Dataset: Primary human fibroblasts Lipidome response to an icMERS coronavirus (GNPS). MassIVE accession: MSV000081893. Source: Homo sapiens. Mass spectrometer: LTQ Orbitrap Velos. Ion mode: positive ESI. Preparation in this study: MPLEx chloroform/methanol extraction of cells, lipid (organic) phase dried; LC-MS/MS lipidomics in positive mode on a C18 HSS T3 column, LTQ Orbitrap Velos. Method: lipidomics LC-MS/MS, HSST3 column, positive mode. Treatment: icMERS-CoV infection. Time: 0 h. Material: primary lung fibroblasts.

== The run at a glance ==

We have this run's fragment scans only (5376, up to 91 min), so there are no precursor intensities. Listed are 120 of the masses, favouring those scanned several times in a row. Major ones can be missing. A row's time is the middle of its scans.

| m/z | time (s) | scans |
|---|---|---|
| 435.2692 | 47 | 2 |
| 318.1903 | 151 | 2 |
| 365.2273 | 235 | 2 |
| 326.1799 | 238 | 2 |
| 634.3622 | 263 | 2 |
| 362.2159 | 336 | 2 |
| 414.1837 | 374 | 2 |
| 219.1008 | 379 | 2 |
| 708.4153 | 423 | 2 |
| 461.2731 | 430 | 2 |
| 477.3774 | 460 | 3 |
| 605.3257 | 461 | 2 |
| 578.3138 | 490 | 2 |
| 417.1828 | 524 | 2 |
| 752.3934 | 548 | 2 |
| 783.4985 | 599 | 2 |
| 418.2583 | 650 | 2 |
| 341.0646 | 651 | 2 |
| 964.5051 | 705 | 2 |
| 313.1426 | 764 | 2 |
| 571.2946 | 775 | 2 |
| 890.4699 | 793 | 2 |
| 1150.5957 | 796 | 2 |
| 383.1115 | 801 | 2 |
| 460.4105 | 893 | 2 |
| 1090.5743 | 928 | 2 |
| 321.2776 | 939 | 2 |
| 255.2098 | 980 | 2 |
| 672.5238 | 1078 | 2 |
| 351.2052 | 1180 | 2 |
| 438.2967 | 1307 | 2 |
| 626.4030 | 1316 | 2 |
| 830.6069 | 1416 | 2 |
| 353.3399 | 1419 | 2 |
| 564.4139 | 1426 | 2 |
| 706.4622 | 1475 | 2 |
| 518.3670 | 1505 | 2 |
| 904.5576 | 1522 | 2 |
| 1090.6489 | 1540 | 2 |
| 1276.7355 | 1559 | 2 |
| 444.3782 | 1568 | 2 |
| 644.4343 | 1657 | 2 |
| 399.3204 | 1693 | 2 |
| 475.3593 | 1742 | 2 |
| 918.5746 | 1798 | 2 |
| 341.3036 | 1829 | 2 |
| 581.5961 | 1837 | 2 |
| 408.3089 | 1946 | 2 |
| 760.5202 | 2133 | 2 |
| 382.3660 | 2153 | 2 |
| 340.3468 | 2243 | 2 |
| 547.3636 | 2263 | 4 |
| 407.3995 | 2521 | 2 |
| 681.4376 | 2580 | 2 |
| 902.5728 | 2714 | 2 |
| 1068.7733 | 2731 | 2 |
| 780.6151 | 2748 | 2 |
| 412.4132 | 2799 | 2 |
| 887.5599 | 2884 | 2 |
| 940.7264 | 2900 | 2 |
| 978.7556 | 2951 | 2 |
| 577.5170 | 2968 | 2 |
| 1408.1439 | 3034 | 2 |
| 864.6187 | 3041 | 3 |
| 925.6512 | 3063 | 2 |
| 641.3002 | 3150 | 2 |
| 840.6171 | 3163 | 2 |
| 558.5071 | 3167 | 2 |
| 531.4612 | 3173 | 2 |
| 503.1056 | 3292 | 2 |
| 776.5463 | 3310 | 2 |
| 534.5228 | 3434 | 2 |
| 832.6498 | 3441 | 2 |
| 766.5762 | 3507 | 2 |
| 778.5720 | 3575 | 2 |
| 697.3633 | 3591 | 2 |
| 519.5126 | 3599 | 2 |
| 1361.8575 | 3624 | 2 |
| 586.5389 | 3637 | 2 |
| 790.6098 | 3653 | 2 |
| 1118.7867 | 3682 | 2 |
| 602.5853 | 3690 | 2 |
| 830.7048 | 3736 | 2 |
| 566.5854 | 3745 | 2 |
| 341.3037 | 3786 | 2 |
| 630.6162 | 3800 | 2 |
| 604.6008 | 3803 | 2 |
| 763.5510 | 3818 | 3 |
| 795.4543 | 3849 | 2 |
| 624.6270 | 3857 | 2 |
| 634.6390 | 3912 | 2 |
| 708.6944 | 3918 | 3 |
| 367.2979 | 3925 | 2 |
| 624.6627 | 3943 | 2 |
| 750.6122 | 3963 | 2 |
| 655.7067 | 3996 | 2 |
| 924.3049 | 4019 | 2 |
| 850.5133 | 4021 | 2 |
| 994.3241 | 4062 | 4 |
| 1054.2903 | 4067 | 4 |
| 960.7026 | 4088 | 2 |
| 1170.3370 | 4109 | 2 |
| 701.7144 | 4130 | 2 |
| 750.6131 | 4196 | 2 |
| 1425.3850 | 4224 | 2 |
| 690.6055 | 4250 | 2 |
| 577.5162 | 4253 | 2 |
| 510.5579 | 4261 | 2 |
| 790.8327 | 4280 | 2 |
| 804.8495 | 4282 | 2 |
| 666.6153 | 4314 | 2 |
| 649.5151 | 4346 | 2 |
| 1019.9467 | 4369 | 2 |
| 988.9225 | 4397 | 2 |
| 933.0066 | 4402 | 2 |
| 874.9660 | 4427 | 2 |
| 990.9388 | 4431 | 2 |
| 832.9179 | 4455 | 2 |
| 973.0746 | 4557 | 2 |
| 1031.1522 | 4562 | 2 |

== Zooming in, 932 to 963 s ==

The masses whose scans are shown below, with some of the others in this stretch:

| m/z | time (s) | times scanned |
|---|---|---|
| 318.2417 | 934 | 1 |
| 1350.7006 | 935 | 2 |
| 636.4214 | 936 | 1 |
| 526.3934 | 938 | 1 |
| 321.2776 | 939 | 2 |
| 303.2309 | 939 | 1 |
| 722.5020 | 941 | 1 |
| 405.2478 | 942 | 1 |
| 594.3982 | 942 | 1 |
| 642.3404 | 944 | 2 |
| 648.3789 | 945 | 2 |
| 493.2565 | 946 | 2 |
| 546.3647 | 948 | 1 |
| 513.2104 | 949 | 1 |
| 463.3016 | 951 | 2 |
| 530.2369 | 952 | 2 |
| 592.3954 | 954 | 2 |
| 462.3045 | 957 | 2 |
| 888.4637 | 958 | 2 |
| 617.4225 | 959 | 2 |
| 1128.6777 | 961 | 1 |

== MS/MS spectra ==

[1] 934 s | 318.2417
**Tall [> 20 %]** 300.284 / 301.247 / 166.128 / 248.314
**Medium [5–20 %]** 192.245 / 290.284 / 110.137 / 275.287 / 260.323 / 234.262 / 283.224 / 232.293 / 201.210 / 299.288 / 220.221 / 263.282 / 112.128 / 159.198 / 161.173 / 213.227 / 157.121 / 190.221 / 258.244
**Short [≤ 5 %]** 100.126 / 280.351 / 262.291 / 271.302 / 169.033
Best ion formula, uncertain: C20H32NO2+. Some main peaks are unassigned, so the spectrum may be mixed.

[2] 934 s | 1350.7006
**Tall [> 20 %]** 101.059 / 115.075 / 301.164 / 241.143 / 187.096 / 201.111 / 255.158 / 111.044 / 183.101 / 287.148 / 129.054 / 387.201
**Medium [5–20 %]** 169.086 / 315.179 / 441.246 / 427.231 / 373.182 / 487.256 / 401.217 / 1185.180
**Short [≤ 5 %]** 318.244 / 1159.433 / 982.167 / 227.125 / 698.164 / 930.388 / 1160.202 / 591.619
Small ions: 129.054 C6H9O3+, 115.075 C6H11O2+, 111.044 C6H7O2+, 101.059 C5H9O2+.

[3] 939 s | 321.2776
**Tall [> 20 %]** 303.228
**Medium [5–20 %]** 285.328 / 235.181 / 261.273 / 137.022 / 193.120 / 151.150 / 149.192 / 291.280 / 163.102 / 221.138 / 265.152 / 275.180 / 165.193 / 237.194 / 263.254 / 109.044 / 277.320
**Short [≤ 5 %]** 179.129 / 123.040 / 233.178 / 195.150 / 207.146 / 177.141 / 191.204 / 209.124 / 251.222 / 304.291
Composition C21H37O2+; not identified further. A better scan would help confirm this. Some main peaks are unassigned, so the spectrum may be mixed.

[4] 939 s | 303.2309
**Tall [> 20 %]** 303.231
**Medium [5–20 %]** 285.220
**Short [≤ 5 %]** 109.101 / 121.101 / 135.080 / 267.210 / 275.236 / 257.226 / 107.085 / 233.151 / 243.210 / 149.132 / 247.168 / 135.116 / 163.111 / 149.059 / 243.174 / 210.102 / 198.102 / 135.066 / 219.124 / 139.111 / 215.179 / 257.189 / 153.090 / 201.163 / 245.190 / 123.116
Composition C20H31O2+; not identified further. Estimated probability 1.00.
Annotated peaks:
  107.085: C8H11+
  109.101: C8H13+
  121.101: C9H13+
  123.116: C9H15+
  135.080: C9H11O+
  135.116: C10H15+
  139.111: C9H15O+
  149.059: C9H9O2+
  149.132: C11H17+
  153.090: C9H13O2+
  163.111: C11H15O+
  201.163: C15H21+
  215.179: C16H23+ (loss of C4H8O2)
  243.174: C17H23O+ (loss of C3H8O)
  243.210: C18H27+ (loss of C2H4O2)
  245.190: C17H25O+ (loss of C3H6O)
  247.168: C16H23O2+ (loss of C4H8)
  257.189: C18H25O+ (loss of C2H6O)
  257.226: C19H29+ (loss of CH2O2)
  267.210: C20H27+ (loss of 2 H2O)
  275.236: C19H31O+ (loss of CO)
  285.220: C20H29O+ (loss of H2O)
  303.231: precursor

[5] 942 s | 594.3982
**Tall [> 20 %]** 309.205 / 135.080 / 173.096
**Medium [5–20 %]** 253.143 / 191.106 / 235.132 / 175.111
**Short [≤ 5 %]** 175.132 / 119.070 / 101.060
C33H56NO8+; most likely C33H52O8 as [M+NH4]+. No structure assigned. Estimated probability 0.99. Class: Benzene and substituted derivatives.
Annotated peaks:
  135.080: C9H11O+
  173.096: C12H13O+
  175.111: C12H15O+
  175.132: C9H19O3+
  191.106: C12H15O2+
  235.132: C14H19O3+
  253.143: C14H21O4+
  309.205: C18H29O4+
Ranked candidates for C33H52O8 [M+NH4]+:
  CCCCOCCOCC(O)COc1ccc(C(C)(C)c2ccc(OCC(O)COCCOCCCC)cc2)cc1 (in silico): 0.21
  other: 0.79

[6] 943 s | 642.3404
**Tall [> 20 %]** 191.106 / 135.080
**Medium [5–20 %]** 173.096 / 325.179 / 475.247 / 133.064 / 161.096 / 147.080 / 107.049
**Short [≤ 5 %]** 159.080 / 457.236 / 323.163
C39H48NO7+; most likely C39H44O7 as [M+NH4]+. No structure assigned. Estimated probability 0.97. Class: Benzene and substituted derivatives.
Annotated peaks:
  107.049: C7H7O+
  133.064: C9H9O+
  135.080: C9H11O+
  147.080: C10H11O+
  161.096: C11H13O+
  173.096: C12H13O+
  191.106: C12H15O2+
  325.179: C21H25O3+
  475.247: C30H35O5+
Ranked candidates for C39H44O7 [M+NH4]+:
  CC(C)(c1ccc(OCC(O)COc2ccc(C(C)(C)c3ccc(OCC4CO4)cc3)cc2)cc1)c1ccc(OCC2CO2)cc1: 0.58
  other: 0.42

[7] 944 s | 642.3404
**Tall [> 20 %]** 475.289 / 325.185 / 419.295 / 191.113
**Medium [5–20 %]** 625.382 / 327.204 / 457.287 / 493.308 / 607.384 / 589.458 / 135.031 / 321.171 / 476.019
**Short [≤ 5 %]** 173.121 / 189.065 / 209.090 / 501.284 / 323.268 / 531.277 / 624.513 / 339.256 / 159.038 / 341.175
Composition C39H48NO7+; not identified further. A better scan would help confirm this.

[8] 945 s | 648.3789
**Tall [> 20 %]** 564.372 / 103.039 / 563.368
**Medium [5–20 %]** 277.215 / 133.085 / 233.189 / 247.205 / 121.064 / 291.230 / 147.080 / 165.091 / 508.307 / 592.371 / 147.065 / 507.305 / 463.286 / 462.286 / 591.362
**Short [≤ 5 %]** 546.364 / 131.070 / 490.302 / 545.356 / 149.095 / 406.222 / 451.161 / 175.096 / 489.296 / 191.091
Small ions: 147.065 C6H11O4+, 133.085 C6H13O3+, 121.064 C8H9O+, 103.039 C4H7O3+. Possible markers: 133.085 (polyethylene glycol unit).

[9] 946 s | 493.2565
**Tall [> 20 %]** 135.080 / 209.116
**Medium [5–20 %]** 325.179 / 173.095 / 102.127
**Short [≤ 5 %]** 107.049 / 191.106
C30H37O6+; most likely C30H36O6 as [M+H]+. No structure assigned. Estimated probability 0.93. Class: Benzene and substituted derivatives.
Annotated peaks:
  107.049: C7H7O+
  135.080: C9H11O+
  173.095: C12H13O+
  209.116: C12H17O3+
  325.179: C21H25O3+
Ranked candidates for C30H36O6 [M+H]+:
  C=C(C)c1ccc(OCC(O)COc2ccc(C(C)(C)c3ccc(OCC(O)CO)cc3)cc2)cc1 (in silico): 0.18
  other: 0.82

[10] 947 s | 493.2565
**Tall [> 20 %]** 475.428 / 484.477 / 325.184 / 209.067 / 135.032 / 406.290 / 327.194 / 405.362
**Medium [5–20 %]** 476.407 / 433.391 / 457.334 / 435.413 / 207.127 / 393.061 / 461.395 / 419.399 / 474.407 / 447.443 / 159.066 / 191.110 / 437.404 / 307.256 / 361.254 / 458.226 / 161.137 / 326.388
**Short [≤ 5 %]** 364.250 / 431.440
Composition C30H37O6+; not identified further. A better scan would help confirm this. Some main peaks are unassigned, so the spectrum may be mixed.

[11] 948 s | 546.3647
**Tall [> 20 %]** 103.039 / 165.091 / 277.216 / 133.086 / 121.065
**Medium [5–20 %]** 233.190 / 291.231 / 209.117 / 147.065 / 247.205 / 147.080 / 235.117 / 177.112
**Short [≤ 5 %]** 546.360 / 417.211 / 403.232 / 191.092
C28H52NO9+; most likely C28H48O9 as [M+NH4]+. No structure assigned. Estimated probability 0.99. Class: Benzene and substituted derivatives.
Annotated peaks:
  103.039: C4H7O3+
  121.065: C8H9O+
  133.086: C6H13O3+
  147.065: C6H11O4+
  147.080: C10H11O+
  165.091: C10H13O2+
  177.112: C8H17O4+
  209.117: C12H17O3+
  233.190: C16H25O+
  235.117: C10H19O6+
  247.205: C17H27O+
  277.216: C18H29O2+
  291.231: C19H31O2+
  403.232: C20H35O8+
  417.211: C20H33O9+
  546.360: precursor
Ranked candidates for C28H48O9 [M+NH4]+:
  CC(C)(C)CC(C)(C)c1ccc(OCCOCCOCCOCCOCCOCCOCC(=O)O)cc1 (in silico): 0.21
  other: 0.79

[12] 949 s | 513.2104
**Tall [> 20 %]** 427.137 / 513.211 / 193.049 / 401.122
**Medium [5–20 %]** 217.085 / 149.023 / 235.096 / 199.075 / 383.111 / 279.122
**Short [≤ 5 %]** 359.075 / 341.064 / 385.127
Best ion formula, uncertain: C28H33O9+. Estimated probability 0.56.
Annotated peaks:
  149.023: C8H5O3+
  193.049: C10H9O4+
  199.075: C13H11O2+
  217.085: C13H13O3+
  235.096: C13H15O4+
  279.122: C15H19O5+
  341.064: C18H13O7+
  359.075: C18H15O8+
  383.111: C21H19O7+
  385.127: C21H21O7+
  401.122: C21H21O8+
  427.137: C23H23O8+ (loss of C5H10O)
  513.211: precursor

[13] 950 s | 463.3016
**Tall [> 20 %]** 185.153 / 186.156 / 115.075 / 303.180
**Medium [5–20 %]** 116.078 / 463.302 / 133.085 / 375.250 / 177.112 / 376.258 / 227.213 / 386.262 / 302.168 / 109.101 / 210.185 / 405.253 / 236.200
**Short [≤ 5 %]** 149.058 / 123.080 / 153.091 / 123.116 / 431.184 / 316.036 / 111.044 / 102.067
Small ions: 133.085 C6H13O3+, 115.075 C6H11O2+, 109.101 C8H13+. Possible markers: 133.085 (polyethylene glycol unit).

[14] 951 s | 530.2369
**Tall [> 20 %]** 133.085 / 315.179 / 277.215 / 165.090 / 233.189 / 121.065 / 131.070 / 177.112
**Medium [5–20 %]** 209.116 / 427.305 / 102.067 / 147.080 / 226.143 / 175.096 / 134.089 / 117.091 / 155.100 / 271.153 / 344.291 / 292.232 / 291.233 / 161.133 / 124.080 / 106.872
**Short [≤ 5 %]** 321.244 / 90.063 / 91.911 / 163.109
Tentative formulas, best first: C28H36NO9+ 0.77. If C28H36NO9+: fragment formulas: 315.179 C16H27O6+, 277.215 C18H29O2+, 271.153 C14H23O5+, 233.189 C16H25O+, 226.143 C12H20NO3+, 209.116 C12H17O3+, 177.112 C8H17O4+, 175.096 C8H15O4+, 165.090 C10H13O2+, 147.080 C10H11O+, 133.085 C6H13O3+, 131.070 C6H11O3+, 121.065 C8H9O+, 117.091 C6H13O2+.

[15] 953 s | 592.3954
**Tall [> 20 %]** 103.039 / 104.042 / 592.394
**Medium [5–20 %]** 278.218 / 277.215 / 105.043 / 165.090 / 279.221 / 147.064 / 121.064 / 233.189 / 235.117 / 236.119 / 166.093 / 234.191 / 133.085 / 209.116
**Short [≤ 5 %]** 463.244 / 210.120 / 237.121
Small ions: 133.085 C6H13O3+, 121.064 C8H9O+, 103.039 C4H7O3+.

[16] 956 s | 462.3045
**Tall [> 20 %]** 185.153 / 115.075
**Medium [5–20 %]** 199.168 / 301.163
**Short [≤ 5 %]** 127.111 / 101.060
Tentative formulas, best first: C23H44NO8+ 0.89. If C23H44NO8+: assigned ions: 301.163 C15H25O6+, 199.168 C12H23O2+, 185.153 C11H21O2+, 127.111 C8H15O+, 115.075 C6H11O2+, 101.060 C5H9O2+.

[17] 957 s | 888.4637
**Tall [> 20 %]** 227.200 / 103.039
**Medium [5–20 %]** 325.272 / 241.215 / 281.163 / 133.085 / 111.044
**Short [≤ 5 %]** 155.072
Small ions: 133.085 C6H13O3+, 111.044 C6H7O2+, 103.039 C4H7O3+.

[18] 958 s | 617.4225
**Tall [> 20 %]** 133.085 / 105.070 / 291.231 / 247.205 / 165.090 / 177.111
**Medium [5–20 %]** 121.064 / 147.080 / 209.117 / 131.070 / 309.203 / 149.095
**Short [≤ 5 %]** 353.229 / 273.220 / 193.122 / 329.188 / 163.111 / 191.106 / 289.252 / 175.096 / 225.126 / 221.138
C33H60O10, [M+H]+: Nonoxynol-9 or an isomer (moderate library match). CCCCCCCCCc1ccc(OCCOCCOCCOCCOCCOCCOCCOCCOCCO)cc1. Compound class: Benzenoids > Phenol ethers.
Annotated peaks:
  105.070: C8H9+
  121.064: C8H9O+
  133.085: C6H13O3+
  147.080: C10H11O+
  165.090: C10H13O2+
  177.111: C8H17O4+
  209.117: C12H17O3+
  247.205: C17H27O+
  291.231: C19H31O2+

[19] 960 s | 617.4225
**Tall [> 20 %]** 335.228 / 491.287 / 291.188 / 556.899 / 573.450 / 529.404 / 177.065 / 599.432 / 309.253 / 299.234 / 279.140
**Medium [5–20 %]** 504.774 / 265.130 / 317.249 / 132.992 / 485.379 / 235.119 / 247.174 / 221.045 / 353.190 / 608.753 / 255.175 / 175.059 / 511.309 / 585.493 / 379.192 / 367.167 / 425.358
Composition C33H61O10+; not identified further. A better scan would help confirm this. Some main peaks are unassigned, so the spectrum may be mixed.

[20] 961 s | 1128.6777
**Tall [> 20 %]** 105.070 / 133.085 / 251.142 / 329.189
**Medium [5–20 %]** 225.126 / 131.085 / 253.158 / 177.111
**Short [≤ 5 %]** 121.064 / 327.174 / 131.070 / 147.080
Small ions: 133.085 C6H13O3+, 131.085 C10H11+, 105.070 C8H9+. Possible markers: 133.085 (polyethylene glycol unit).

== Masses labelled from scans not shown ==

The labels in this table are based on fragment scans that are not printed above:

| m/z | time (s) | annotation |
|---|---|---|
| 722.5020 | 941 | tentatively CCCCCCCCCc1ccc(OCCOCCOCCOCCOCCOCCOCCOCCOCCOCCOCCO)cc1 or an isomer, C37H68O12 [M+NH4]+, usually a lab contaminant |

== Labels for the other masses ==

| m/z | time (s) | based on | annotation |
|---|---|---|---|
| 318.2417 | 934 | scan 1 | tentatively C20H32NO2+ (the spectrum may be mixed) |
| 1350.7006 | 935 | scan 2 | no label |
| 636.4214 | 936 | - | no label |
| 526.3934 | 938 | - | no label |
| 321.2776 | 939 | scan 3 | probably C21H37O2+ (the spectrum may be mixed) |
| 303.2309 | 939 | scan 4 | C20H31O2+ |
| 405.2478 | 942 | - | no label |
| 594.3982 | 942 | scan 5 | probably C33H52O8 [M+NH4]+ |
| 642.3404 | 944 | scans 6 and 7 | probably C39H44O7 [M+NH4]+ |
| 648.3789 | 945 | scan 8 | no label |
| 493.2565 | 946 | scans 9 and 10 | probably C30H36O6 [M+H]+ |
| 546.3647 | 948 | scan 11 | probably C28H48O9 [M+NH4]+ |
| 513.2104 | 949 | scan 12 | tentatively C28H33O9+ |
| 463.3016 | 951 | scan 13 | no label |
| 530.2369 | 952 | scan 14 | no label |
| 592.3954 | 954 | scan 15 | no label |
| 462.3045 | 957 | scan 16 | no label |
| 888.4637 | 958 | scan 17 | no label |
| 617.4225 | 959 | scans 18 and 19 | tentatively Nonoxynol-9 or an isomer, C33H60O10 [M+H]+, usually a lab contaminant |
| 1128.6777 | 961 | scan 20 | no label |